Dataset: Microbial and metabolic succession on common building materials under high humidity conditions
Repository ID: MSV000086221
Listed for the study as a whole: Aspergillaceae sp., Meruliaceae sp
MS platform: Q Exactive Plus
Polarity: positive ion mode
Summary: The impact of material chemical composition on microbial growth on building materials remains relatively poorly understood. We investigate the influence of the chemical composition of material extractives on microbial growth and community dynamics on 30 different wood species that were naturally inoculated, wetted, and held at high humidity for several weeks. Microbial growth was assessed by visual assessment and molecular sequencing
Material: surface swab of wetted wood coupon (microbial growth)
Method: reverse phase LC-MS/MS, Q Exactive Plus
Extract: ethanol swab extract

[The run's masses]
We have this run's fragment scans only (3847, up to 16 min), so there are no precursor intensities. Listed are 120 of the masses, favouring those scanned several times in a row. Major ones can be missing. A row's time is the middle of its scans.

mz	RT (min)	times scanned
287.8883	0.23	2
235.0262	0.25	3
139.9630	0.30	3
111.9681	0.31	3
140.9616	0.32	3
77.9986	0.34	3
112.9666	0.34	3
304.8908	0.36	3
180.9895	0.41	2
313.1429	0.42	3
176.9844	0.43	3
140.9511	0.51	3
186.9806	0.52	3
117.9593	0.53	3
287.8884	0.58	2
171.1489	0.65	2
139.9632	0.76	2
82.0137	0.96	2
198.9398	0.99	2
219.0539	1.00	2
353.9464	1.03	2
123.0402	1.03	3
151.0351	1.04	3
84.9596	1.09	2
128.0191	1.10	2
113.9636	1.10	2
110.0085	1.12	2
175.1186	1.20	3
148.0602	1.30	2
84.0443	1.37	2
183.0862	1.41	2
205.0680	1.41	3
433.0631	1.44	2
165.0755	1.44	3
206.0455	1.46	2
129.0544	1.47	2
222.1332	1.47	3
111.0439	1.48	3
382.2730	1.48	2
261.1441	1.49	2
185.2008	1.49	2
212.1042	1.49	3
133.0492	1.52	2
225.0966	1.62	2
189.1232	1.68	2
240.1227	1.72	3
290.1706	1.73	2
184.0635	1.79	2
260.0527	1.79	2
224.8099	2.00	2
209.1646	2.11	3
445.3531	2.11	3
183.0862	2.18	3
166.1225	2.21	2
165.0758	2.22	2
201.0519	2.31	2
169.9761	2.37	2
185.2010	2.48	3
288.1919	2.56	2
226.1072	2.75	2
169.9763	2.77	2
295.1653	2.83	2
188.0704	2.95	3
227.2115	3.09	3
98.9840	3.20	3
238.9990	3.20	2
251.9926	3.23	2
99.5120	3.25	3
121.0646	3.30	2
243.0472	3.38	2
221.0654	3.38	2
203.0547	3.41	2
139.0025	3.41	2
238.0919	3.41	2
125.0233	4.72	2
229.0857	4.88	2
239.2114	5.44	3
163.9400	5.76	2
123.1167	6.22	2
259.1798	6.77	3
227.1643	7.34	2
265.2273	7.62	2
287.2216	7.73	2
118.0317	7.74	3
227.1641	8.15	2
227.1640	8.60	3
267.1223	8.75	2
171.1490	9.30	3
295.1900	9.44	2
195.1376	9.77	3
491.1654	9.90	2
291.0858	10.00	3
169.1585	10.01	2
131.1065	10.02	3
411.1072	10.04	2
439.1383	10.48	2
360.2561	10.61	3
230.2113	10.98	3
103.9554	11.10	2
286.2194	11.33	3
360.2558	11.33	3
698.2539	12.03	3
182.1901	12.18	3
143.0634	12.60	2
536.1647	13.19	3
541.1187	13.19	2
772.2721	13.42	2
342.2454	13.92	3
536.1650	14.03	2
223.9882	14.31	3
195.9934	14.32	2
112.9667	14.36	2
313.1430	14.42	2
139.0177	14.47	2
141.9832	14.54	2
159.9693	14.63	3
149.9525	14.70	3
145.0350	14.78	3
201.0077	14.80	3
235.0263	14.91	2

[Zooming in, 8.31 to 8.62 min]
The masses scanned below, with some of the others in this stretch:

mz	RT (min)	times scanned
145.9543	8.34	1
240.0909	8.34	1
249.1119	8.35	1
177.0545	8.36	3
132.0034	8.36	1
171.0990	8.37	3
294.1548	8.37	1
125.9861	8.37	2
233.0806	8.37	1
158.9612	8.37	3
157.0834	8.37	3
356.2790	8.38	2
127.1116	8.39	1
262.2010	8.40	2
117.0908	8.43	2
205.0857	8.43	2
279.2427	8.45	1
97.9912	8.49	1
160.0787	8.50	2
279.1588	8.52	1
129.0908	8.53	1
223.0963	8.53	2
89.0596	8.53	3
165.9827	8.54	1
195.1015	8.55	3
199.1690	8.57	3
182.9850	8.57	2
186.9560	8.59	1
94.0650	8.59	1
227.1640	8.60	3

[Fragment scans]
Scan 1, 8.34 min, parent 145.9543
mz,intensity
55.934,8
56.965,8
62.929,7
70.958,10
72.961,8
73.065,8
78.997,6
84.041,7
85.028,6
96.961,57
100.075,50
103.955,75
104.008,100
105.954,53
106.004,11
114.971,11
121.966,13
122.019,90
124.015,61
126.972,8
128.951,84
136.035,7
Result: Reads as inorganic or metal-containing ion. Estimated probability 0.80.

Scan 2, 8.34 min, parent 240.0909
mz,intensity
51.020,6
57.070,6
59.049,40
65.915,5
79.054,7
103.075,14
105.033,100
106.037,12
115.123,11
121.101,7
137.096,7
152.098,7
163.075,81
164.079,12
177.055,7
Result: Low-mass fragments fit 137.096 C9H13O+, 121.101 C9H13+, 103.075 C5H11O2+, 79.054 C6H7+, 59.049 C3H7O+, 57.070 C4H9+.

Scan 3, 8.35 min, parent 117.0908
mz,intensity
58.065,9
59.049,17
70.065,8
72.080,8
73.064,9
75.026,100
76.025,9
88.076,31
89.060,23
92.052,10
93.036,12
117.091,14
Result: Ion formula C6H13O2+; adduct and structure open. May be an in-source fragment. Some main peaks are unassigned, so the spectrum may be mixed.

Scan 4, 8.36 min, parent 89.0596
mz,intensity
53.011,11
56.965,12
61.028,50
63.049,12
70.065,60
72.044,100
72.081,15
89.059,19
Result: Precursor loses C2H4 to 61.028. Low-mass fragments fit 61.028 C2H5O2+.

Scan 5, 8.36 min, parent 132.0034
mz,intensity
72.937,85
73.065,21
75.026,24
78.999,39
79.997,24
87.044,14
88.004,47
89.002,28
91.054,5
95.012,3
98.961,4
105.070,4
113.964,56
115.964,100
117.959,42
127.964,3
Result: Unknown.

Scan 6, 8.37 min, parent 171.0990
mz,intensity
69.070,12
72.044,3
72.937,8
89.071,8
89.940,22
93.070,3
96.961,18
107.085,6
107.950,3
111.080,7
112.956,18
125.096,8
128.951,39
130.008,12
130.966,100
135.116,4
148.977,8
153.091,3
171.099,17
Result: Ion formula C7H16NaO3+; adduct and structure open. This ion alone may not settle the call. Some main peaks are unassigned, so the spectrum may be mixed.

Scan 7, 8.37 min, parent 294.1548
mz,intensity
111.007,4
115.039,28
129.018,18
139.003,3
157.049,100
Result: Likely Triethyl citrate, CCOC(=O)CC(O)(CC(=O)OCC)C(=O)OCC (C12H20O7, [M+NH4]+). Estimated probability 0.88. Likely class: Carboxylic acids and derivatives.
Annotated peaks:
- m/z 115.039 C5H7O3+
- m/z 129.018 C5H5O4+
- m/z 157.049 C7H9O4+
Ranked candidates for C12H20O7 [M+NH4]+:
- Triethyl citrate, CCOC(=O)CC(O)(CC(=O)OCC)C(=O)OCC: 0.88
- not listed: 0.12

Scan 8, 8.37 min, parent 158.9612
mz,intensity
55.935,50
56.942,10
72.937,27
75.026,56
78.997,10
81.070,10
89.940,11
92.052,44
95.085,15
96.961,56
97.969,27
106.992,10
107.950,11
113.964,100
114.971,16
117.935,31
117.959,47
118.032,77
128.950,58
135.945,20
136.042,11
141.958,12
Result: Reads as inorganic or metal-containing ion. Estimated probability 0.80.

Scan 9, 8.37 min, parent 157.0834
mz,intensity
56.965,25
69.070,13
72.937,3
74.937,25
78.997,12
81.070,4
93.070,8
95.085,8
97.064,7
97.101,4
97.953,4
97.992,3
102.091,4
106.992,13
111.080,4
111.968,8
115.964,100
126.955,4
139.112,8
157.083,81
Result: Ion formula C6H14NaO3+; adduct and structure open. This ion alone may not settle the call. Some main peaks are unassigned, so the spectrum may be mixed.

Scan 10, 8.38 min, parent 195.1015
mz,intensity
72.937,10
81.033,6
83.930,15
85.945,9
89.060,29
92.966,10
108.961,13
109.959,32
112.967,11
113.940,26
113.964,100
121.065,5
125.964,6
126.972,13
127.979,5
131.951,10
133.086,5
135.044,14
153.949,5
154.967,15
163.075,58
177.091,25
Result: Likely formula C11H14O3 ([M+H]+, ion C11H15O3+). Some main peaks are unassigned, so the spectrum may be mixed.

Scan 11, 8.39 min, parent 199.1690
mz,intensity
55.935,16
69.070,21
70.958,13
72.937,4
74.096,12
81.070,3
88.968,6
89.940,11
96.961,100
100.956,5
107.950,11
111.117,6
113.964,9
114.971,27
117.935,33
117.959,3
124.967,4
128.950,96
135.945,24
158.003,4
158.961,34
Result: Tentative composition C12H23O2+. Some main peaks are unassigned, so the spectrum may be mixed.

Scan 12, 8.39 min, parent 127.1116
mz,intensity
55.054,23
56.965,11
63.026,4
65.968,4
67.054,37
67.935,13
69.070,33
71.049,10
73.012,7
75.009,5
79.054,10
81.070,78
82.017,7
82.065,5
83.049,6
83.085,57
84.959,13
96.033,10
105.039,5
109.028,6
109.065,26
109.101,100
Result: Likely formula C8H14O ([M+H]+, ion C8H15O+). Estimated probability 0.73.
Annotated peaks:
- m/z 55.054 C4H7+
- m/z 67.054 C5H7+
- m/z 69.070 C5H9+
- m/z 71.049 C4H7O+
- m/z 79.054 C6H7+
- m/z 81.070 C6H9+
- m/z 83.049 C5H7O+
- m/z 83.085 C6H11+
- m/z 109.101 C8H13+

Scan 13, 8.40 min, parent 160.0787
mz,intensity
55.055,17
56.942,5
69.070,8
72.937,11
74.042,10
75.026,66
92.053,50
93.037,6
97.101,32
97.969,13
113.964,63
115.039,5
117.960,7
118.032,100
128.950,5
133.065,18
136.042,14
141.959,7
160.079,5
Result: Precursor loses C3H6 to 118.032. Low-mass fragments fit 97.101 C7H13+, 69.070 C5H9+, 55.055 C4H7+.

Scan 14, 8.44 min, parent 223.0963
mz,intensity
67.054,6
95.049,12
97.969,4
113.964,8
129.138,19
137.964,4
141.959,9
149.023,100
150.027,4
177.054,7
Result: Likely Diethyl phthalate, CCOC(=O)c1ccccc1C(=O)OCC (C12H14O4, [M+H]+). Estimated probability 0.78.
Annotated peaks:
- m/z 67.054 C5H7+
- m/z 95.049 C6H7O+
- m/z 149.023 C8H5O3+
- m/z 177.054 C10H9O3+
Ranked candidates for C12H14O4 [M+H]+:
- Diethyl phthalate, CCOC(=O)c1ccccc1C(=O)OCC: 0.78
- not listed: 0.22

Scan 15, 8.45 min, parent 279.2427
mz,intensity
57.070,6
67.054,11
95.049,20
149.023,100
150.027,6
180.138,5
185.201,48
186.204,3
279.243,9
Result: Low-mass fragments fit 95.049 C6H7O+, 67.054 C5H7+, 57.070 C4H9+.

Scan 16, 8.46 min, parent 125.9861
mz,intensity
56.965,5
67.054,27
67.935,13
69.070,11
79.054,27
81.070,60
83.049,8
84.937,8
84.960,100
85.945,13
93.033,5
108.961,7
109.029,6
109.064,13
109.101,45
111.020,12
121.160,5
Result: No confident match or formula.

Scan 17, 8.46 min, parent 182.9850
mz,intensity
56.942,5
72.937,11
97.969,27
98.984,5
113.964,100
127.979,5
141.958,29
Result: Reads as inorganic or metal-containing ion. Estimated probability 0.80.

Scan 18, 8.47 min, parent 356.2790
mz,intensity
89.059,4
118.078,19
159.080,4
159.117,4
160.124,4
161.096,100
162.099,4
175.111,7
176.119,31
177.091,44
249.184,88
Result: [M+NH4]+ of C20H34O4; best candidate, uncertain: 1,4-bis(2-tert-butylperoxypropan-2-yl)benzene, CC(C)(C)OOC(C)(C)c1ccc(C(C)(C)OOC(C)(C)C)cc1. Estimated probability 0.57.
Annotated peaks:
- m/z 118.078 C9H10+•
- m/z 161.096 C11H13O+
- m/z 175.111 C12H15O+
- m/z 176.119 C12H16O+•
- m/z 177.091 C11H13O2+
Ranked candidates for C20H34O4 [M+NH4]+:
- 1,4-bis(2-tert-butylperoxypropan-2-yl)benzene, CC(C)(C)OOC(C)(C)c1ccc(C(C)(C)OOC(C)(C)C)cc1: 0.57
- not listed: 0.43

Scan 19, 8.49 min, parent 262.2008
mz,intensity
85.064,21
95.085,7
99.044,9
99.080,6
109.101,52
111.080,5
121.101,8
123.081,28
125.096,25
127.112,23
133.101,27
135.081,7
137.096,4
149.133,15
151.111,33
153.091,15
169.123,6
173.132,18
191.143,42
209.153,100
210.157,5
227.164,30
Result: Likely formula C13H24O4 ([M+NH4]+, ion C13H28NO4+). Estimated probability 0.96.
Annotated peaks:
- m/z 85.064 C5H9O+
- m/z 95.085 C7H11+
- m/z 99.044 C5H7O2+
- m/z 99.080 C6H11O+
- m/z 109.101 C8H13+
- m/z 111.080 C7H11O+
- m/z 121.101 C9H13+
- m/z 123.081 C8H11O+
- m/z 125.096 C8H13O+
- m/z 127.112 C8H15O+
- m/z 133.101 C10H13+
- m/z 135.081 C9H11O+
- m/z 137.096 C9H13O+
- m/z 149.133 C11H17+
- m/z 151.111 C10H15O+
- m/z 169.123 C10H17O2+
- m/z 173.132 C13H17+
- m/z 191.143 C13H19O+
- m/z 209.153 C13H21O2+
- m/z 227.164 C13H23O3+
Ranked candidates for C13H24O4 [M+NH4]+:
- CC(=O)CCC(O)C1(C)CCC(C(C)(C)O)O1: 0.11
- not listed: 0.89

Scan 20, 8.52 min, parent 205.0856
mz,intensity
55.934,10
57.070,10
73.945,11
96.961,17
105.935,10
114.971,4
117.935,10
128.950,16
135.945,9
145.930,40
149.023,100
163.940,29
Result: [M+H-H2O]+ of C12H14O4; best candidate, uncertain: Monobutyl phthalate, CCCCOC(=O)c1ccccc1C(=O)O. Some main peaks are unassigned, so the spectrum may be mixed.

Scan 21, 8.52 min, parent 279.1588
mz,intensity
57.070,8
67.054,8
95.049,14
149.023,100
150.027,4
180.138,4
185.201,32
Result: [M+H]+ of C16H22O4; a weak lead is Dibutyl phthalate, CCCCOC(=O)c1ccccc1C(=O)OCCCC or something close to it. Estimated probability 0.53.
Annotated peaks:
- m/z 57.070 C4H9+
- m/z 67.054 C5H7+
- m/z 95.049 C6H7O+
- m/z 149.023 C8H5O3+

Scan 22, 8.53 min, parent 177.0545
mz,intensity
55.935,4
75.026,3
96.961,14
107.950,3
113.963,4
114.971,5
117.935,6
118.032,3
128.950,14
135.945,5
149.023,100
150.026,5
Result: [M+H-H2O]+ of C10H10O4; best candidate, uncertain: Monoethyl phthalate, CCOC(=O)c1ccccc1C(=O)O. Estimated probability 0.52.
Annotated peaks:
- m/z 149.023 C8H5O3+
Ranked candidates for C10H10O4 [M+H-H2O]+:
- Monoethyl phthalate, CCOC(=O)c1ccccc1C(=O)O: 0.52
- not listed: 0.48

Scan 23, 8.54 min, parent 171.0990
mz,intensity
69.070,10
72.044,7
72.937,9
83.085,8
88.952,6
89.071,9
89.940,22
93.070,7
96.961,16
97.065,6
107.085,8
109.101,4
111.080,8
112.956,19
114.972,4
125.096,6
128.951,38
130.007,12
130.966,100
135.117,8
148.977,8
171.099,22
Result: Ion formula C7H16NaO3+; adduct and structure open. This ion alone may not settle the call. Some main peaks are unassigned, so the spectrum may be mixed.

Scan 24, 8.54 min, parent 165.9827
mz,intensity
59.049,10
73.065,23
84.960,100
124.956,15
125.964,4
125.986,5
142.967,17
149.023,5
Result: Reads as inorganic or metal-containing ion. Estimated probability 0.80.

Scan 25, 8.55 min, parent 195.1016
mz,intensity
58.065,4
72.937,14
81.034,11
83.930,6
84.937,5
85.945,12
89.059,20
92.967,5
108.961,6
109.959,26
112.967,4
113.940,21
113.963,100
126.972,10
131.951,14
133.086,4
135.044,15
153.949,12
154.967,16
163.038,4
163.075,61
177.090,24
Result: Likely formula C11H14O3 ([M+H]+, ion C11H15O3+). Some main peaks are unassigned, so the spectrum may be mixed.

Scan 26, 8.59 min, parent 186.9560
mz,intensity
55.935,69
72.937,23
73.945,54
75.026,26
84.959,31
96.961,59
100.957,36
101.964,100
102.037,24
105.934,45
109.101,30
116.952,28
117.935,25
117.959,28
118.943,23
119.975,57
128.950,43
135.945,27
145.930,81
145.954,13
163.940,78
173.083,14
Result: Reads as inorganic or metal-containing ion. Estimated probability 0.80.

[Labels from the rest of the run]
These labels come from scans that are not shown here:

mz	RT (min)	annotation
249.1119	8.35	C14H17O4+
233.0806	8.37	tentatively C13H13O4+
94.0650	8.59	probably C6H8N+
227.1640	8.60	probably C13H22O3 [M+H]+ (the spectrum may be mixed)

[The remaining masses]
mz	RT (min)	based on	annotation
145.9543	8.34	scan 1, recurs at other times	probably an inorganic or metal-containing ion (perhaps background, or a peak's tail)
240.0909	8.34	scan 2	not assigned
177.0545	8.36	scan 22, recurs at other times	tentatively Monoethyl phthalate, C10H10O4 [M+H-H2O]+, usually a lab contaminant (perhaps background, or a peak's tail)
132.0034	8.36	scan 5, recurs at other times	not assigned (perhaps background, or a peak's tail)
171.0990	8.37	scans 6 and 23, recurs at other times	probably C7H16NaO3+ (the spectrum may be mixed) (perhaps background, or a peak's tail)
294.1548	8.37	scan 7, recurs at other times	likely Triethyl citrate, C12H20O7 [M+NH4]+, usually a lab contaminant (perhaps background, or a peak's tail)
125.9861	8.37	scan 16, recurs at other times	not assigned (perhaps background, or a peak's tail)
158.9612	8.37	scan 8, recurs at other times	probably an inorganic or metal-containing ion (perhaps background, or a peak's tail)
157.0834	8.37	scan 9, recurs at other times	probably C6H14NaO3+ (the spectrum may be mixed) (perhaps background, or a peak's tail)
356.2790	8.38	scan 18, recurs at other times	tentatively 1,4-bis(2-tert-butylperoxypropan-2-yl)benzene, C20H34O4 [M+NH4]+, usually a lab contaminant (perhaps background, or a peak's tail)
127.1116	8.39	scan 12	probably C8H14O [M+H]+
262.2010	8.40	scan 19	probably C13H24O4 [M+NH4]+
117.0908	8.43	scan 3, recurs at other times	probably C6H13O2+ (the spectrum may be mixed) (perhaps background, or a peak's tail)
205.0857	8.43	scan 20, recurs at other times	tentatively Monobutyl phthalate, C12H14O4 [M+H-H2O]+ (the spectrum may be mixed), usually a lab contaminant (perhaps background, or a peak's tail)
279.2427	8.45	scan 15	not assigned
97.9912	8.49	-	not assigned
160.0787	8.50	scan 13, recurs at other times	not assigned (perhaps background, or a peak's tail)
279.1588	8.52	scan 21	tentatively Dibutyl phthalate or an isomer, C16H22O4 [M+H]+, usually a lab contaminant
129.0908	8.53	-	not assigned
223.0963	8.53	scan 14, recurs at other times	likely Diethyl phthalate, C12H14O4 [M+H]+, usually a lab contaminant (perhaps background, or a peak's tail)
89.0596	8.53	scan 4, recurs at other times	not assigned (perhaps background, or a peak's tail)
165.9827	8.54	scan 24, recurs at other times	probably an inorganic or metal-containing ion (perhaps background, or a peak's tail)
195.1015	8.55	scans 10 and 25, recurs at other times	probably C11H14O3 [M+H]+ (the spectrum may be mixed) (perhaps background, or a peak's tail)
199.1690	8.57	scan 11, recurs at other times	tentatively C12H23O2+ (the spectrum may be mixed) (perhaps background, or a peak's tail)
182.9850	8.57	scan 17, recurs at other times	probably an inorganic or metal-containing ion (perhaps background, or a peak's tail)
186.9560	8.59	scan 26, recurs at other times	probably an inorganic or metal-containing ion (perhaps background, or a peak's tail)